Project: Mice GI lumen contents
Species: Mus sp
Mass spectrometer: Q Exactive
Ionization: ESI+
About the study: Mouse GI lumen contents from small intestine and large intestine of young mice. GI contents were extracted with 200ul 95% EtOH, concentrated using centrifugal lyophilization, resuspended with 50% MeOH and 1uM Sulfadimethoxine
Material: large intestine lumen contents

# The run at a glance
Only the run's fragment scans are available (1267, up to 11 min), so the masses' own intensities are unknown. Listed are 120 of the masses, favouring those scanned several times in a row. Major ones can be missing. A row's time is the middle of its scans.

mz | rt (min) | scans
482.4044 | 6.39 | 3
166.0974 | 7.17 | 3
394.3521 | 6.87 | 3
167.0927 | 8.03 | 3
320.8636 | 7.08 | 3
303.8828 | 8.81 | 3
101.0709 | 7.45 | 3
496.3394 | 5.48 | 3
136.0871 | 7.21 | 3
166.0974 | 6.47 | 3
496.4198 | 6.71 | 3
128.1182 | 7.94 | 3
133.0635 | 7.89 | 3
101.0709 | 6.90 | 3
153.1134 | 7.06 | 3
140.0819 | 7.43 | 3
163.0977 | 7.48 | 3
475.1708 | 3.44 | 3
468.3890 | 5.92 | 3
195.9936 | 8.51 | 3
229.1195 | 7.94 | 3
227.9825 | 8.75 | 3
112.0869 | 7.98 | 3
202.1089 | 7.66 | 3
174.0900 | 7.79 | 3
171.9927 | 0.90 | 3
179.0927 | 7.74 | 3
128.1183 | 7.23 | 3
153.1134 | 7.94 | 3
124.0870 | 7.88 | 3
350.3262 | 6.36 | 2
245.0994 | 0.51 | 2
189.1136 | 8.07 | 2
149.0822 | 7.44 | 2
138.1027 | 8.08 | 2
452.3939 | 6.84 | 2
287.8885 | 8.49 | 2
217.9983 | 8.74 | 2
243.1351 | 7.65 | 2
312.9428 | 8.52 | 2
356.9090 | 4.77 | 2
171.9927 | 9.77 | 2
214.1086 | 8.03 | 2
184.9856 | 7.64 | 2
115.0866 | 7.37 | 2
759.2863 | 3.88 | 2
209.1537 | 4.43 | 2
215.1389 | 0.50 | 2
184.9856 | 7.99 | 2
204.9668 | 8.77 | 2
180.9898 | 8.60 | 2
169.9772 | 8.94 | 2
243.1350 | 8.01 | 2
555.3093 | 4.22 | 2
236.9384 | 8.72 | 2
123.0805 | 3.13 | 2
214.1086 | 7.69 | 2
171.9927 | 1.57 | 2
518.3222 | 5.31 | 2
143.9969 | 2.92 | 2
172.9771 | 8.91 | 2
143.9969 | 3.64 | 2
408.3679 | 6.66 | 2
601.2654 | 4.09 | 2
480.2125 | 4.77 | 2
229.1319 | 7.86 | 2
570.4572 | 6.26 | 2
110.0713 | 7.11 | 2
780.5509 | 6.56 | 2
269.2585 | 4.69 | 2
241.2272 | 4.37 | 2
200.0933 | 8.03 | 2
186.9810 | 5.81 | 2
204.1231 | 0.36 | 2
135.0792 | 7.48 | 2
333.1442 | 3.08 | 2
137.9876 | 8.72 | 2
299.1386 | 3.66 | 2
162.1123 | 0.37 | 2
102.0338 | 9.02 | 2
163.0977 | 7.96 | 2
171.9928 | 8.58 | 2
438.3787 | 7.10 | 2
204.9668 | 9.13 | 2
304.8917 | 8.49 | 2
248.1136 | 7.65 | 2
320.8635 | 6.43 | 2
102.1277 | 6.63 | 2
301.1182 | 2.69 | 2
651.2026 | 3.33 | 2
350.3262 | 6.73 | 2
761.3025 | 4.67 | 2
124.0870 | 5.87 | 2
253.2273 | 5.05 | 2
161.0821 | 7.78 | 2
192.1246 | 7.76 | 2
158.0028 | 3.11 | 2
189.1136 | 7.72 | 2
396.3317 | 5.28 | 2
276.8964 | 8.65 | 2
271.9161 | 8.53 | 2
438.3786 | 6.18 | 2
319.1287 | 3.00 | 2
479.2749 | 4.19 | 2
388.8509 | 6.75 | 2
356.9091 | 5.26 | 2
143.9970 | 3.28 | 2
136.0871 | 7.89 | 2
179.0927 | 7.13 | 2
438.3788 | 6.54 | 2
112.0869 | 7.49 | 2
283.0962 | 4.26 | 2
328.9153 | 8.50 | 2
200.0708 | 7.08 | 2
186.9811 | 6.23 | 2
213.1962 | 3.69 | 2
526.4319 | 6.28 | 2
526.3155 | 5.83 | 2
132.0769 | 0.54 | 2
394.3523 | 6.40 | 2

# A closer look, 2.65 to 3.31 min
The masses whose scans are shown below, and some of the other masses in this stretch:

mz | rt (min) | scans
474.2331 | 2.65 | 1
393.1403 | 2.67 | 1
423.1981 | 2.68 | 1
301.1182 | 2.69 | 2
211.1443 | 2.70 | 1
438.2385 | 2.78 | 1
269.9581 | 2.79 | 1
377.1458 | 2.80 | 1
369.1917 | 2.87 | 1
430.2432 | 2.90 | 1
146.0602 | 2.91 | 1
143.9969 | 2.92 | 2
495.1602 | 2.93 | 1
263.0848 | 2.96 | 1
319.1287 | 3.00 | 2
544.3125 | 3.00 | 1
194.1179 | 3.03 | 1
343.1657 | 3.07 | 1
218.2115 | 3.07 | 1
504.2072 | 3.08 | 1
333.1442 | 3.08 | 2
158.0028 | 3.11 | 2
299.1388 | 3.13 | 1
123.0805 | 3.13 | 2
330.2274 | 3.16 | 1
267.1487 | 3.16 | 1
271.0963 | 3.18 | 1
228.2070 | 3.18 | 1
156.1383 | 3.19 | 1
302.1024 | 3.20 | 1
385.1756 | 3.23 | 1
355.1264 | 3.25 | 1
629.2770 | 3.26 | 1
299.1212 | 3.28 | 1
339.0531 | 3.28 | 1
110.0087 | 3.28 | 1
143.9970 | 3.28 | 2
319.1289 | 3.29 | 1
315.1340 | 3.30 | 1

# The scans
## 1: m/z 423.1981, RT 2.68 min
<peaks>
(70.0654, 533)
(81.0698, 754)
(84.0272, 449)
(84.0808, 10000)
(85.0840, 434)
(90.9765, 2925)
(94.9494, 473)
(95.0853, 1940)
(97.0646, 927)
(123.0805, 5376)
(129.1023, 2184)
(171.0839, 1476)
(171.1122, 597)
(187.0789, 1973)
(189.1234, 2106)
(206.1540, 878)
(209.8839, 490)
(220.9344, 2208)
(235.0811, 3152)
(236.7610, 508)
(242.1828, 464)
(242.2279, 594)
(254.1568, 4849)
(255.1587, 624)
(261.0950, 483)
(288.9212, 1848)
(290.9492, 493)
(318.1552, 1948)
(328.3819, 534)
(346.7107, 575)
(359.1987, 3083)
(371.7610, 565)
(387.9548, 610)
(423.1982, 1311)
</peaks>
C18H35N2O5S2+; most likely C18H34N2O5S2 as [M+H]+. No structure assigned. Confidence 0.77.
Annotated peaks:
70.0654 C4H8N+
81.0698 C6H9+
84.0808 C5H10N+
95.0853 C7H11+
97.0646 C6H9O+
123.0805 C8H11O+
129.1023 C6H13N2O+
171.0839 C9H15OS+
171.1122 C8H15N2O2+
187.0789 C9H15O2S+
189.1234 C8H17N2O3+
206.1540 C13H20NO+
235.0811 C10H19O2S2+
254.1568 C14H24NOS+
261.0950 C15H17O2S+
318.1552 C15H28NO2S2+
423.1982 C18H35N2O5S2+ precursor

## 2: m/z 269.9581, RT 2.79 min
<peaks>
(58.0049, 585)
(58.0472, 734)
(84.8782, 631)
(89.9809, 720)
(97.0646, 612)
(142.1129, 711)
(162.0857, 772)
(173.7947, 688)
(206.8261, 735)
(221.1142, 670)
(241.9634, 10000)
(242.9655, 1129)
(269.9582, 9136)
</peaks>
Likely inorganic or metal-containing ion. Confidence 0.65.

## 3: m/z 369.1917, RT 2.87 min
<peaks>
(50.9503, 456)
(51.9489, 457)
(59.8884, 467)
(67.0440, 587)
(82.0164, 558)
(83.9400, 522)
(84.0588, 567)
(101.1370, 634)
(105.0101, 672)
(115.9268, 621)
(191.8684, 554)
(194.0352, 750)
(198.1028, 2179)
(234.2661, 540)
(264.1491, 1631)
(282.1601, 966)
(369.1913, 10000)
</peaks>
Formula candidates: C20H25N4O3+, score 0.26.

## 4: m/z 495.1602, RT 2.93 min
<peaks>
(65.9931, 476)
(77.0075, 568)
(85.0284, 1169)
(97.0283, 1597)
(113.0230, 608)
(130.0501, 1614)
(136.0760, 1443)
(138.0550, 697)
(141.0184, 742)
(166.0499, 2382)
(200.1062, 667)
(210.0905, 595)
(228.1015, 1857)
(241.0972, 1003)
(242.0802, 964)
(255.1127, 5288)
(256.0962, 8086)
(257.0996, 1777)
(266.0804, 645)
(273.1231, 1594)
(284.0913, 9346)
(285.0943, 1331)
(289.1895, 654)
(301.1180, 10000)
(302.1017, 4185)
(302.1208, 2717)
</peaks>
Tentative composition C22H27N2O11+. This scan alone may not settle the call. Confidence 0.76.
Annotated peaks:
85.0284 C4H5O2+
97.0283 C5H5O2+
113.0230 C5H5O3+
130.0501 C5H8NO3+
136.0760 C8H10NO+
138.0550 C7H8NO2+
141.0184 C6H5O4+
166.0499 C8H8NO3+
200.1062 C13H14NO+
210.0905 C14H12NO+
228.1015 C14H14NO2+
241.0972 C14H13N2O2+
242.0802 C14H12NO3+
255.1127 C15H15N2O2+
256.0962 C15H14NO3+
266.0804 C16H12NO3+
273.1231 C15H17N2O3+
284.0913 C16H14NO4+
301.1180 C16H17N2O4+
302.1017 C16H16NO5+

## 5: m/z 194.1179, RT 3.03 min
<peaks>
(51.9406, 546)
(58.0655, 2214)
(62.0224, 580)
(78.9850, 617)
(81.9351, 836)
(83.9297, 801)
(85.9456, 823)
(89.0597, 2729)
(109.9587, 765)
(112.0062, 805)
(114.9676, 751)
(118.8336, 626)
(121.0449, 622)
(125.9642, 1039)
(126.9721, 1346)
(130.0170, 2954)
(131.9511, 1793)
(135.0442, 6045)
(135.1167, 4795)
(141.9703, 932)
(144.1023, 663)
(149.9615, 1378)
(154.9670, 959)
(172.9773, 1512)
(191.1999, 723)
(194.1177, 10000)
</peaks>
Tentative composition C11H16NO2+.

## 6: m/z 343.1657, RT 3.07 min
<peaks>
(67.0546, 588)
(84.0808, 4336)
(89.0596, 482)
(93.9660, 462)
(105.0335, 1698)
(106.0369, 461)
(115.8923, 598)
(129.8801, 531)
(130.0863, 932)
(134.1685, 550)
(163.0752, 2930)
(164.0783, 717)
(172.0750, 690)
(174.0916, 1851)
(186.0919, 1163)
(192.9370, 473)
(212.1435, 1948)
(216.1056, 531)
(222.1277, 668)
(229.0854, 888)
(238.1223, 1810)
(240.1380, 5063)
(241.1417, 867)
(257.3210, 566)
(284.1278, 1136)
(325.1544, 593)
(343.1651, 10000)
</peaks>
Formula candidates: C19H23N2O4+, score 0.35. Neutral losses: H2O to 325.1544. Small ions: 130.0863 C6H12NO2+, 89.0596 C4H9O2+, 84.0808 C5H10N+, 67.0546 C5H7+.

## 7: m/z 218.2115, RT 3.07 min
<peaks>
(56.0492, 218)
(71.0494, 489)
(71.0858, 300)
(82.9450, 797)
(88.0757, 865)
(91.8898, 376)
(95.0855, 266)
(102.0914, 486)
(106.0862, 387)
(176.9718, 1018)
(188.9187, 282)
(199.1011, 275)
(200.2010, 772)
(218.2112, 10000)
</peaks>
Ion formula C12H28NO2+; adduct and structure open. Confidence 1.00. Likely class: Fatty Acyls.
Annotated peaks:
71.0494 C4H7O+
71.0858 C5H11+
95.0855 C7H11+
200.2010 C12H26NO+ (H2O lost)
218.2112 C12H28NO2+ precursor

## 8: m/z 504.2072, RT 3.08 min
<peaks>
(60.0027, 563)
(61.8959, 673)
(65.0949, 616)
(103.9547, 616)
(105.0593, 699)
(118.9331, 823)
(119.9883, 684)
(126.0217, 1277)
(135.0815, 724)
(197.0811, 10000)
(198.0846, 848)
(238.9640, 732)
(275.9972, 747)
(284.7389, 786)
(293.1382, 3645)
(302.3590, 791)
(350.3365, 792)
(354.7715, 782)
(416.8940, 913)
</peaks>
C22H34NO12+; most likely C22H30O12 as [M+NH4]+. No structure assigned. This scan alone may not settle the call. Confidence 0.92.
Annotated peaks:
197.0811 C10H13O4+
293.1382 C16H21O5+

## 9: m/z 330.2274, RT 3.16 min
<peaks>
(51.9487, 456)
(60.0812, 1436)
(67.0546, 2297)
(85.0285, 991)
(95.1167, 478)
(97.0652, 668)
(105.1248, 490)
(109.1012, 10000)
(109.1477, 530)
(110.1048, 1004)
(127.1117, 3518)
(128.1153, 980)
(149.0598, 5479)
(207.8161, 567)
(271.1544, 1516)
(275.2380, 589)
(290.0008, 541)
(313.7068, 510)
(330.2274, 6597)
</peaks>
Tentative composition C17H32NO5+. Confidence 0.76.
Annotated peaks:
60.0812 C3H10N+
67.0546 C5H7+
85.0285 C4H5O2+
97.0652 C6H9O+
109.1012 C8H13+
127.1117 C8H15O+
149.0598 C9H9O2+
271.1544 C14H23O5+ (C3H9N lost)
330.2274 C17H32NO5+ precursor

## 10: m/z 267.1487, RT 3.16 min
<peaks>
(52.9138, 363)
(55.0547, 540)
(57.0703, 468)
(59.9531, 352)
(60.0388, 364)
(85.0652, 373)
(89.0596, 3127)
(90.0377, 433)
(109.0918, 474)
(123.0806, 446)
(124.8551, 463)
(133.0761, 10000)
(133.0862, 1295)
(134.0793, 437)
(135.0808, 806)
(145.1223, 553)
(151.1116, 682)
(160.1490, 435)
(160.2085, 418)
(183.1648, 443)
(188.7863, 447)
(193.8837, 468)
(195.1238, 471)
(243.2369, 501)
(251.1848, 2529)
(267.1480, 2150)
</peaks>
Formula candidates: C9H23N4O3S+, score 0.09. Small ions: 151.1116 C10H15O+, 145.1223 C8H17O2+, 135.0808 C9H11O+, 133.0862 C6H13O3+, 133.0761 C8H9N2+, 89.0596 C4H9O2+, 55.0547 C4H7+.

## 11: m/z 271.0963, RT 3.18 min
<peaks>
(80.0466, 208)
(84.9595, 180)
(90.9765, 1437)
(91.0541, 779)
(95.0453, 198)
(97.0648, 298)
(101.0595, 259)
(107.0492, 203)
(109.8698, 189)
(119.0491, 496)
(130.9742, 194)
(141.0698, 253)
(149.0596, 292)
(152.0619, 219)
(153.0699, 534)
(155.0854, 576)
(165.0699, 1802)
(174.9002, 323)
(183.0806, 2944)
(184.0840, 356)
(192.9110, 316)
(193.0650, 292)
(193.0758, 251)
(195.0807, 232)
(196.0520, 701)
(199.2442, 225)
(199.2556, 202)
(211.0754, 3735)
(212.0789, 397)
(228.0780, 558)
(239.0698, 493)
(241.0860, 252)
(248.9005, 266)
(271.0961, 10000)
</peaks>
C16H15O4+; most likely C16H14O4 as [M+H]+. No structure assigned. Confidence 0.83.
Annotated peaks:
91.0541 C7H7+
97.0648 C6H9O+
101.0595 C5H9O2+
107.0492 C7H7O+
119.0491 C8H7O+
141.0698 C11H9+
149.0596 C9H9O2+
153.0699 C12H9+
155.0854 C12H11+
165.0699 C13H9+
183.0806 C13H11O+ (C3H4O3 lost)
193.0650 C14H9O+ (C2H6O3 lost)
195.0807 C14H11O+ (C2H4O3 lost)
196.0520 C13H8O2+•
211.0754 C14H11O2+ (C2H4O2 lost)
228.0780 C14H12O3+•
239.0698 C15H11O3+ (CH4O lost)
241.0860 C15H13O3+ (CH2O lost)
271.0961 C16H15O4+ precursor
Ranked candidates for C16H14O4 [M+H]+:
COc1cc(C=Cc2ccc(O)cc2)cc(C=O)c1O (in silico) 0.12
COc1cc(C=Cc2ccc(O)c(C=O)c2)ccc1O 0.04
not listed 0.84

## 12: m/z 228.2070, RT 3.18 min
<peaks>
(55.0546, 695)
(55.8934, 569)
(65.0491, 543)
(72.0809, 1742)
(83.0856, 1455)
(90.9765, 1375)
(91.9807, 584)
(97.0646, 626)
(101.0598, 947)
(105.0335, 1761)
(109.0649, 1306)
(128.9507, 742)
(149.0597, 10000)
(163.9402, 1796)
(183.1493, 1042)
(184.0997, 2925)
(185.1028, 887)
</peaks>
Tentative composition C12H26N3O+. This scan alone may not settle the call. Much of the strong signal is not assigned to this ion.

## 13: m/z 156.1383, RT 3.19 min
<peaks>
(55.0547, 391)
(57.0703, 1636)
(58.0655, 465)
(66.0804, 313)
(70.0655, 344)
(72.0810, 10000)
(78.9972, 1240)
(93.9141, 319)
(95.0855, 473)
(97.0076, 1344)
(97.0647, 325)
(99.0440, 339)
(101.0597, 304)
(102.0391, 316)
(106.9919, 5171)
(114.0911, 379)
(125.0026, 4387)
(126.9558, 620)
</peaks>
C9H18NO+; most likely C9H17NO as [M+H]+. No structure assigned. Much of the strong signal is not assigned to this ion.

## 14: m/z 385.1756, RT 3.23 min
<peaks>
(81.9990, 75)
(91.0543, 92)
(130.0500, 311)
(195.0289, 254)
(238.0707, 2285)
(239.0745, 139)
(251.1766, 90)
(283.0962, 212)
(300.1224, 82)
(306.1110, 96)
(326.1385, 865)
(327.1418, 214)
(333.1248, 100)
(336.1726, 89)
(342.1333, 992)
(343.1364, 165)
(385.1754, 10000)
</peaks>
Tentative composition C21H25N2O5+. Confidence 0.51.
Annotated peaks:
91.0543 C7H7+
130.0500 C5H8NO3+
195.0289 C9H7O5+
238.0707 C11H12NO5+
283.0962 C17H15O4+
326.1385 C19H20NO4+ (C2H5NO lost)
342.1333 C19H20NO5+ (C2H5N lost)
385.1754 C21H25N2O5+ precursor

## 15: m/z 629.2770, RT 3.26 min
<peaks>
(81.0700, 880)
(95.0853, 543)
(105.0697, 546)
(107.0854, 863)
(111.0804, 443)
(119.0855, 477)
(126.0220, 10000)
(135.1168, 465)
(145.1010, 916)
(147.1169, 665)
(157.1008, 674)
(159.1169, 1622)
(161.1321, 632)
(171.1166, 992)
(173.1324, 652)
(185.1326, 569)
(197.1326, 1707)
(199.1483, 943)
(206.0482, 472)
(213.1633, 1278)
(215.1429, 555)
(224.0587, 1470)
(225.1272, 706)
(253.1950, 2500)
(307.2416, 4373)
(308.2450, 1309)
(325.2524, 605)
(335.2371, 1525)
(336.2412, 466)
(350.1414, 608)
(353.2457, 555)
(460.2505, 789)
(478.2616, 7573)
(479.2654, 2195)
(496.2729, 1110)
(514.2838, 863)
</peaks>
C26H49N2O11S2+; most likely C26H45NO11S2 as [M+NH4]+. No structure assigned. Confidence 0.86. Likely class: Steroids and steroid derivatives.
Annotated peaks:
81.0700 C6H9+
95.0853 C7H11+
105.0697 C8H9+
107.0854 C8H11+
111.0804 C7H11O+
119.0855 C9H11+
126.0220 C2H8NO3S+
135.1168 C10H15+
145.1010 C11H13+
147.1169 C11H15+
157.1008 C12H13+
159.1169 C12H15+
161.1321 C12H17+
171.1166 C13H15+
173.1324 C13H17+
185.1326 C14H17+
197.1326 C15H17+
199.1483 C15H19+
206.0482 C7H12NO4S+
213.1633 C16H21+
215.1429 C15H19O+
224.0587 C7H14NO5S+
253.1950 C19H25+
325.2524 C23H33O+

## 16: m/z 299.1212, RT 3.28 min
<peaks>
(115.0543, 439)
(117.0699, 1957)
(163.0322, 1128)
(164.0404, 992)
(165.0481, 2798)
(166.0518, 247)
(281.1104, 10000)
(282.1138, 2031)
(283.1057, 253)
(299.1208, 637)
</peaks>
[M+H]+ of C17H18N2OS; best candidate, uncertain: Cc1ccc2nc(SCC(C)(O)c3ccccc3)[nH]c2c1. Confidence 0.63.
Annotated peaks:
115.0543 C9H7+
117.0699 C9H9+
163.0322 C8H7N2S+
165.0481 C8H9N2S+
281.1104 C17H17N2S+ (H2O lost)
299.1208 C17H19N2OS+ precursor
Ranked candidates for C17H18N2OS [M+H]+:
Cc1ccc2nc(SCC(C)(O)c3ccccc3)[nH]c2c1 0.63
not listed 0.37

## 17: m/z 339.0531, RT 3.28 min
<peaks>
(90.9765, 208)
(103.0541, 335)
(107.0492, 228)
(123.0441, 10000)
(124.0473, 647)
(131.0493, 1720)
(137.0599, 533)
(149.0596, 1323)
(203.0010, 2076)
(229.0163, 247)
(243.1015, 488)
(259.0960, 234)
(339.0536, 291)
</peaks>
C15H15O7S+; most likely C15H14O7S as [M+H]+. No structure assigned. Confidence 0.75.
Annotated peaks:
123.0441 C7H7O2+
131.0493 C9H7O+
137.0599 C8H9O2+
149.0596 C9H9O2+
203.0010 C7H7O5S+
243.1015 C15H15O3+ (O4S lost)
339.0536 C15H15O7S+ precursor
Ranked candidates for C15H14O7S [M+H]+:
O=S(=O)(O)Oc1cc(C2CCc3ccc(O)cc3O2)ccc1O (in silico) 0.05
O=S(=O)(O)Oc1cccc(C2Oc3cc(O)ccc3CC2O)c1 0.05
O=S(=O)(O)Oc1ccc2c(c1)OC(c1ccc(O)c(O)c1)CC2 (in silico) 0.04
not listed 0.86

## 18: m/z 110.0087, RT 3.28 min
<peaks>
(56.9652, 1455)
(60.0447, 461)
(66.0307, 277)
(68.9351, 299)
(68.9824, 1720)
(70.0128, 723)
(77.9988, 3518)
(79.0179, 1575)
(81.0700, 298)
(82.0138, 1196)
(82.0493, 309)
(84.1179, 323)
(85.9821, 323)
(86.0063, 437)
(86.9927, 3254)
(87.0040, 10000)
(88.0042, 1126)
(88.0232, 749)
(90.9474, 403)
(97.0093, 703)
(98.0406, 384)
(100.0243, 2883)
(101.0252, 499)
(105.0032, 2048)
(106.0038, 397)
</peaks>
Probably not a sample metabolite as such: magnesium adduct ion, MgC3H4NO2+. Confidence 0.94.

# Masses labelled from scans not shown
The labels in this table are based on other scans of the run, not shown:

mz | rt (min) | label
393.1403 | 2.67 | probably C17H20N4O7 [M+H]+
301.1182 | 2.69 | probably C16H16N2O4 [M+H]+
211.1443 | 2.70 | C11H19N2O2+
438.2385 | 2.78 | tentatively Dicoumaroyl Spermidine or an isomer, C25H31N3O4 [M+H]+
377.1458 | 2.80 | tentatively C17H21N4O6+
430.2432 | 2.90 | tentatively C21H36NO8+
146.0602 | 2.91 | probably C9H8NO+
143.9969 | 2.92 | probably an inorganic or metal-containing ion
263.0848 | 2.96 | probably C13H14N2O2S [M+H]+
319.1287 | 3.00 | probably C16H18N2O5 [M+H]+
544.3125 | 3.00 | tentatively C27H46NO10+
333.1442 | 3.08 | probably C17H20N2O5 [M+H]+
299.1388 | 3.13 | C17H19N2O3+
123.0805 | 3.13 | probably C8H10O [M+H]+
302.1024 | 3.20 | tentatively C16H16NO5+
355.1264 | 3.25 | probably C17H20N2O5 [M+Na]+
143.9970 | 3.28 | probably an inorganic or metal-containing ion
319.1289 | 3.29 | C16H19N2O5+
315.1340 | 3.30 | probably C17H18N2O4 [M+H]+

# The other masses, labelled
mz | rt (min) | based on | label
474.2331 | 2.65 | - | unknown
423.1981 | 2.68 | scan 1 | probably C18H34N2O5S2 [M+H]+
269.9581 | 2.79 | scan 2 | probably an inorganic or metal-containing ion
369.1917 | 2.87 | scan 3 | unknown
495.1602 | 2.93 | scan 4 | tentatively C22H27N2O11+
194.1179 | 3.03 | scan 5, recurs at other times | tentatively C11H16NO2+ (perhaps background, or a peak's tail)
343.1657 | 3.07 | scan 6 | unknown
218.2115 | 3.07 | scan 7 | C12H28NO2+
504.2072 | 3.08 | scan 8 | probably C22H30O12 [M+NH4]+
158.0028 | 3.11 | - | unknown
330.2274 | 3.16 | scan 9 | tentatively C17H32NO5+
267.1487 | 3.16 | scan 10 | unknown
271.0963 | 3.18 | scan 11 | probably C16H14O4 [M+H]+
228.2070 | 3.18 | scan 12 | tentatively C12H26N3O+ (the spectrum may be mixed)
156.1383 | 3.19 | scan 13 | probably C9H17NO [M+H]+ (the spectrum may be mixed)
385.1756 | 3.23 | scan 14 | tentatively C21H25N2O5+
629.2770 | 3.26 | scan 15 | probably C26H45NO11S2 [M+NH4]+
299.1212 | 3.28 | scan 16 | tentatively Cc1ccc2nc(SCC(C)(O)c3ccccc3)[nH]c2c1, C17H18N2OS [M+H]+
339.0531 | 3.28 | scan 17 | probably C15H14O7S [M+H]+
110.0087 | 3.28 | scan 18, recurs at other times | probably a magnesium adduct ion (perhaps background, or a peak's tail)